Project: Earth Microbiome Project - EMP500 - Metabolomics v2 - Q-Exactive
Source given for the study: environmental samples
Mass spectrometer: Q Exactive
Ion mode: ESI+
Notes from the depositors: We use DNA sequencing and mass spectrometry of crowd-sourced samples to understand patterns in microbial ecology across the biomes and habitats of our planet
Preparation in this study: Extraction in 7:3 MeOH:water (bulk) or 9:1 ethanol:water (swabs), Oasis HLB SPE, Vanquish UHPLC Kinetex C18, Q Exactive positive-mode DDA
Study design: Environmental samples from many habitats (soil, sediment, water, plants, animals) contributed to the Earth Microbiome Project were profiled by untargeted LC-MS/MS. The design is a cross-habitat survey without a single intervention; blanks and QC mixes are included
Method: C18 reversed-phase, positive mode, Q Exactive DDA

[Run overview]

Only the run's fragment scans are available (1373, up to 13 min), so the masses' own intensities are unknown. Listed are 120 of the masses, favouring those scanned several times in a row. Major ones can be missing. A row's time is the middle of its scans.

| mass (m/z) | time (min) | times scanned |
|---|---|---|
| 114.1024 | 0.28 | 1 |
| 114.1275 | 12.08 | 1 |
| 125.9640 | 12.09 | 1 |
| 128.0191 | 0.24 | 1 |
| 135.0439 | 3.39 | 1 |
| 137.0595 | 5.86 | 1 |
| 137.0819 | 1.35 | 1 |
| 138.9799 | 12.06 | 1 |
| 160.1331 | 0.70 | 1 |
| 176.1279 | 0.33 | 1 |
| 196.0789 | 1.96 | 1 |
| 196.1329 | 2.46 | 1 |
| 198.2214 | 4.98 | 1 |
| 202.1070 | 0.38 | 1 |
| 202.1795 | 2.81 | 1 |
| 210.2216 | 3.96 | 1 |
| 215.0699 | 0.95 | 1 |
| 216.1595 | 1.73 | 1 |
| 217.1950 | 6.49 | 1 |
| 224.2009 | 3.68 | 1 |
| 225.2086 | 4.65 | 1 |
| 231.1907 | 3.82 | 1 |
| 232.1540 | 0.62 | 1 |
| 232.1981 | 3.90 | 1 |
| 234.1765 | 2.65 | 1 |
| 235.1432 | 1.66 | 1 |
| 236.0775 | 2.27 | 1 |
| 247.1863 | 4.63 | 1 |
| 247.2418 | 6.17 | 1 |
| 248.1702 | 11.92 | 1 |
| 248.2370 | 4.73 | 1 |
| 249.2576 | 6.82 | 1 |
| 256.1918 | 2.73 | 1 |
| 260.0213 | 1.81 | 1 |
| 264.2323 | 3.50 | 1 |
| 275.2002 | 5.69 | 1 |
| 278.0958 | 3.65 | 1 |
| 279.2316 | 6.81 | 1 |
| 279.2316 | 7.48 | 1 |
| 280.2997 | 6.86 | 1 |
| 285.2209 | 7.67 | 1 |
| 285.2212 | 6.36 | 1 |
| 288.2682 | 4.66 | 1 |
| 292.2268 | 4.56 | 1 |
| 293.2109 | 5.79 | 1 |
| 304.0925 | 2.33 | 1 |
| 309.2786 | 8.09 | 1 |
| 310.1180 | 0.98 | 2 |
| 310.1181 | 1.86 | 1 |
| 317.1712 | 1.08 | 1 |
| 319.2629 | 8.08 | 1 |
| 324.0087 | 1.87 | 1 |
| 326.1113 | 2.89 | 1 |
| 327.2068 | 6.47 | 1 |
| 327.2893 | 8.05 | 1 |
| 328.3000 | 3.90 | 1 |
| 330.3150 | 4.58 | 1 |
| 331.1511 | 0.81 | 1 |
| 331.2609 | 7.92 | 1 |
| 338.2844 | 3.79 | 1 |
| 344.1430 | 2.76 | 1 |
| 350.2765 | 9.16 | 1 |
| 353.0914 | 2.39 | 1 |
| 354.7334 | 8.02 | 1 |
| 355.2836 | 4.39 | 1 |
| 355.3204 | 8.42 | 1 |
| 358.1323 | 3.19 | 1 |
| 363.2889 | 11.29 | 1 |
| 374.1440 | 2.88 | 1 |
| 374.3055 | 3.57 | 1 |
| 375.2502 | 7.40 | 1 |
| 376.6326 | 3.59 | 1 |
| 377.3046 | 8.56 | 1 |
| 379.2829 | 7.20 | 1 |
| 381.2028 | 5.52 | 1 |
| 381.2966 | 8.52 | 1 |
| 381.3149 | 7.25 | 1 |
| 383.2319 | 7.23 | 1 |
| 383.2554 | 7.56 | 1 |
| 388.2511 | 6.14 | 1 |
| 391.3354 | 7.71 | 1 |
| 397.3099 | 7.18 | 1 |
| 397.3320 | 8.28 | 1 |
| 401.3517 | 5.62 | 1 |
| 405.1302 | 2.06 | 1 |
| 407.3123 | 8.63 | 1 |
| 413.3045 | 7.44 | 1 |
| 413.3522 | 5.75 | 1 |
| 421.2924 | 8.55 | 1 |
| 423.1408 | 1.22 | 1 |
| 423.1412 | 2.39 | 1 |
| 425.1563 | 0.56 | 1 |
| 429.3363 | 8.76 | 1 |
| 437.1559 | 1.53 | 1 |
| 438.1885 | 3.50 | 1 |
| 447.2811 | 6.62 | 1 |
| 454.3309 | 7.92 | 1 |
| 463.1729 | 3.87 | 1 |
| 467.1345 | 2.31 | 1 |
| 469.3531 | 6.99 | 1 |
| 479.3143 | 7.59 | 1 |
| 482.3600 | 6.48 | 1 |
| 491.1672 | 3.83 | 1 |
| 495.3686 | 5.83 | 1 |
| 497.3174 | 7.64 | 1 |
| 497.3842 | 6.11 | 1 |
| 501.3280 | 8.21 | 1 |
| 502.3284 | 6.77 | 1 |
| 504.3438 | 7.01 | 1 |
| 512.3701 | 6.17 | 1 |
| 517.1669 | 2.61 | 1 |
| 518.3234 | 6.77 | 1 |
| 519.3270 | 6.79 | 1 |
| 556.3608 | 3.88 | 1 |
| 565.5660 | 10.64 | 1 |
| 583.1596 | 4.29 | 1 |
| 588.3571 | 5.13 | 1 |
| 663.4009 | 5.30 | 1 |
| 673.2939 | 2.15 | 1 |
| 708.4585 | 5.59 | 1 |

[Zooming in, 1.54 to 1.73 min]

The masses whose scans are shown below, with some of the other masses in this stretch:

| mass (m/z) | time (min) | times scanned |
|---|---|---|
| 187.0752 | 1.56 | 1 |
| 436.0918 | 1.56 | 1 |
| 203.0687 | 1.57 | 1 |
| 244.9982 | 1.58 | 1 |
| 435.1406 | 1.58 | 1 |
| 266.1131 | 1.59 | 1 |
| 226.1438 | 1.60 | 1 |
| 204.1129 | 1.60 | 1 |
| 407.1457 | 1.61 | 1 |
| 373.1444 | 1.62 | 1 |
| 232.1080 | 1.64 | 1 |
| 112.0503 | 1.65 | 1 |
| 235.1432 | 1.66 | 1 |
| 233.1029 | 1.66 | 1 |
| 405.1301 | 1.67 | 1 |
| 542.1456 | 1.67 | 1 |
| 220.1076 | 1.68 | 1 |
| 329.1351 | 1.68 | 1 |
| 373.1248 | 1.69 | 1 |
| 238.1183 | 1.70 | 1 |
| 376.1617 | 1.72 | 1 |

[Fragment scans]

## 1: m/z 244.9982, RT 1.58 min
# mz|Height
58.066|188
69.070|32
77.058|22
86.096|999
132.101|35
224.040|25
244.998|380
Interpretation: Unassigned.

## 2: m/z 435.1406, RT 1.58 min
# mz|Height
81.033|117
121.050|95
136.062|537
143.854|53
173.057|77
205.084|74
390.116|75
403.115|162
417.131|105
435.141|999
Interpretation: Precursor loses H2O to 417.131, CH4O to 403.115. Fragments with one fitting formula: 136.062 C5H6N5+, 121.050 C5H5N4+, 81.033 C5H5O+. Possible markers: 136.062 (protonated adenine). Tentative formulas, best first: C21H19N6O5+ 0.38.

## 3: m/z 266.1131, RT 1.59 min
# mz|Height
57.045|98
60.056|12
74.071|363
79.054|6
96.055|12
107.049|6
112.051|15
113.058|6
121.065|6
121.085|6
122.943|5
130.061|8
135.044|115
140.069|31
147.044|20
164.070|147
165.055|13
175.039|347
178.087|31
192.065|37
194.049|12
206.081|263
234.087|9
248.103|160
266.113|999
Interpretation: Likely formula C12H15N3O4 ([M+H]+, ion C12H16N3O4+). Estimated probability 0.95.
Peak assignments:
  57.045 C2H5N2+
  112.051 C4H6N3O+
  135.044 C8H7O2+
  147.044 C9H7O2+
  164.070 C9H10NO2+
  175.039 C10H7O3+ loss of C2H9N3O
  178.087 C10H12NO2+ loss of C2H4N2O2
  192.065 C10H10NO3+ loss of C2H6N2O
  206.081 C11H12NO3+ loss of CH4N2O
  248.103 C12H14N3O3+ loss of H2O
  266.113 precursor

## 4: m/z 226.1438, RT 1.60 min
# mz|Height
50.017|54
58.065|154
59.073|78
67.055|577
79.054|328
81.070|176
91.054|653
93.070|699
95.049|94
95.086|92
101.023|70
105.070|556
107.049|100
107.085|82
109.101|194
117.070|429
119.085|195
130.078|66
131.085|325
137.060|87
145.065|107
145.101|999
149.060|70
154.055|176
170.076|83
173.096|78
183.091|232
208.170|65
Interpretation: Composition C12H20NO3+; not identified further. Estimated probability 1.00.
Peak assignments:
  67.055 C5H7+
  79.054 C6H7+
  81.070 C6H9+
  91.054 C7H7+
  93.070 C7H9+
  95.049 C6H7O+
  95.086 C7H11+
  101.023 C4H5O3+
  105.070 C8H9+
  107.049 C7H7O+
  107.085 C8H11+
  109.101 C8H13+
  117.070 C9H9+
  119.085 C9H11+
  131.085 C10H11+
  137.060 C8H9O2+ loss of C4H11NO
  145.065 C10H9O+
  145.101 C11H13+
  149.060 C9H9O2+
  173.096 C12H13O+ loss of 2 H2O + NH3

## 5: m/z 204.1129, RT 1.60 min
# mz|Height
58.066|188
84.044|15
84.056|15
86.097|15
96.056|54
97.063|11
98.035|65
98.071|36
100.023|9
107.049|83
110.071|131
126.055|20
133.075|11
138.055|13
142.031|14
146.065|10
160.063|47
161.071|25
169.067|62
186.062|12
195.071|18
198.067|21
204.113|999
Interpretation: Ion formula probably C11H14N3O+. Estimated probability 0.81.
Peak assignments:
  58.066 C3H8N+
  84.044 C4H6NO+
  84.056 C3H6N3+
  96.056 C4H6N3+
  98.035 C3H4N3O+
  98.071 C4H8N3+
  107.049 C7H7O+ loss of C4H7N3
  110.071 C5H8N3+ loss of C6H6O
  160.063 C9H8N2O+•
  161.071 C9H9N2O+ loss of C2H5N
  204.113 precursor

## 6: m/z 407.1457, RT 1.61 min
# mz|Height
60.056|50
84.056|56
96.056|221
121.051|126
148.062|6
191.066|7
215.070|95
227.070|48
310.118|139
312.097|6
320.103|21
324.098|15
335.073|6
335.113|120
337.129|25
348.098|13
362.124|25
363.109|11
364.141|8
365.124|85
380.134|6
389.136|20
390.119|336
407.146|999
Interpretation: Precursor loses NH3 to 390.119. Tentative formulas, best first: C20H19N6O4+ 0.80. If right, neutral C20H18N6O4, [M+H]+. Under C20H19N6O4+: assigned product ions: 390.119 C20H16N5O4+, 389.136 C20H17N6O3+, 365.124 C19H17N4O4+, 362.124 C19H16N5O3+, 337.129 C18H17N4O3+, 335.113 C18H15N4O3+, 324.098 C17H14N3O4+, 320.103 C18H14N3O3+, 310.118 C17H16N3O3+, 227.070 C14H11O3+, 215.070 C13H11O3+, 121.051 C5H5N4+, 96.056 C4H6N3+, 84.056 C3H6N3+.

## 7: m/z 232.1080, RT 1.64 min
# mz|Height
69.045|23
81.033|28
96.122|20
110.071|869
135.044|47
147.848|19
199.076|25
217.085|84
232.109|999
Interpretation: Composition C12H14N3O2+; not identified further. Estimated probability 0.98. Likely class: Benzodioxoles.
Peak assignments:
  110.071 C5H8N3+
  135.044 C8H7O2+ loss of C4H7N3
  232.109 precursor

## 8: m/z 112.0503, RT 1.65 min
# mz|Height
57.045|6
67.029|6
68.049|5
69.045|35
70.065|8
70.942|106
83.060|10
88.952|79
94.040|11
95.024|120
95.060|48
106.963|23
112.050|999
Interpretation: Likely formula C4H5N3O ([M+H]+, ion C4H6N3O+).

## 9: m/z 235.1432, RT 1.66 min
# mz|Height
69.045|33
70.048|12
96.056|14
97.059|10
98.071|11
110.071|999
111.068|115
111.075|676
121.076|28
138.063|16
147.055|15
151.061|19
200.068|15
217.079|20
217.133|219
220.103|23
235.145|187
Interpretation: Precursor loses H2O to 217.133.

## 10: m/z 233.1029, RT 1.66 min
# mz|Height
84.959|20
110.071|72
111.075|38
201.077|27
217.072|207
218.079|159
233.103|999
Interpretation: Likely formula C11H12N4O2 ([M+H]+, ion C11H13N4O2+). Estimated probability 0.71.
Peak assignments:
  110.071 C5H8N3+
  201.077 C10H9N4O+ loss of CH4O
  217.072 C10H9N4O2+ loss of CH4
  218.079 C10H10N4O2+•
  233.103 precursor

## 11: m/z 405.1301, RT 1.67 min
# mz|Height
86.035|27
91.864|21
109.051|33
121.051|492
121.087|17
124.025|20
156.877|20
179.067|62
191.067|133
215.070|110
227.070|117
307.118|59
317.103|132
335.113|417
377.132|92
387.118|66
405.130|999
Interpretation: Fragments with one fitting formula: 121.051 C5H5N4+, 109.051 C4H5N4+. Tentative formulas, best first: C20H17N6O4+ 0.27.

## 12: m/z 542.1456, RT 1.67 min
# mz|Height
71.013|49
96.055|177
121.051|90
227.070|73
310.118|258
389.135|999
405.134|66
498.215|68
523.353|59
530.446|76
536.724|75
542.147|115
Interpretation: Fragments with one fitting formula: 121.051 C5H5N4+, 96.055 C4H6N3+.

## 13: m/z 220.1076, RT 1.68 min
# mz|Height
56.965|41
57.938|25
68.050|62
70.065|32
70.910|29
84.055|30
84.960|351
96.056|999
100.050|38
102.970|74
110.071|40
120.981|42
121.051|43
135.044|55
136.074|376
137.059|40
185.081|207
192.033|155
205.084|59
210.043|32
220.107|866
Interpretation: Ion formula probably C11H14N3O2+. Another ion of the same compound would help confirm this.

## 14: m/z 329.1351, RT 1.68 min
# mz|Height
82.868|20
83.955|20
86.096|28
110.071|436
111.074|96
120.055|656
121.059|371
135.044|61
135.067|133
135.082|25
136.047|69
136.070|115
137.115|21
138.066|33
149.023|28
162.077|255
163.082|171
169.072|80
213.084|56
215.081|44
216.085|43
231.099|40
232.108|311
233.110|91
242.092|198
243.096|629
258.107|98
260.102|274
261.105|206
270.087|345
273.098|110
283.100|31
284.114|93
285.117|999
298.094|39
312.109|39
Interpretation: Fragments with one fitting formula: 169.072 C6H9N4O2+, 162.077 C7H8N5+, 135.067 C6H7N4+, 120.055 C6H6N3+, 110.071 C5H8N3+. Possible markers: 110.071 (histidine immonium).

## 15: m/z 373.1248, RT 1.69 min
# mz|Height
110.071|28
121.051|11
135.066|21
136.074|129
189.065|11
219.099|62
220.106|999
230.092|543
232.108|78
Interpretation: No confident match or formula.

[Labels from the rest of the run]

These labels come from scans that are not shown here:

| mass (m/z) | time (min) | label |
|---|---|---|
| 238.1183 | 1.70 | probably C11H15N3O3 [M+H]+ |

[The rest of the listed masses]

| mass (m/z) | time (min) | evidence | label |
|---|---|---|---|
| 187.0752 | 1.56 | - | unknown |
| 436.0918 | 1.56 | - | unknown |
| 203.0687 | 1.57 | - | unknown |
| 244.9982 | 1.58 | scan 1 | unknown |
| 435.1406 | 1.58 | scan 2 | unknown |
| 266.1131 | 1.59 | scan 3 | probably C12H15N3O4 [M+H]+ |
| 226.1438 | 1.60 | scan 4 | C12H20NO3+ |
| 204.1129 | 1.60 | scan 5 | tentatively C11H14N3O+ |
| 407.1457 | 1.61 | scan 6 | unknown |
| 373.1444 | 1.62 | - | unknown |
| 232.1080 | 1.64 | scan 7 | C12H14N3O2+ |
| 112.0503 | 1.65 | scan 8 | probably C4H5N3O [M+H]+ |
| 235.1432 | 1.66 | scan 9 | unknown |
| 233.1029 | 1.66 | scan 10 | probably C11H12N4O2 [M+H]+ |
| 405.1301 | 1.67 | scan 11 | unknown |
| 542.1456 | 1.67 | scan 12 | unknown |
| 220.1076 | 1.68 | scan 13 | tentatively C11H14N3O2+ |
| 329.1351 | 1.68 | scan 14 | unknown |
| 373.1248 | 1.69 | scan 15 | unknown |
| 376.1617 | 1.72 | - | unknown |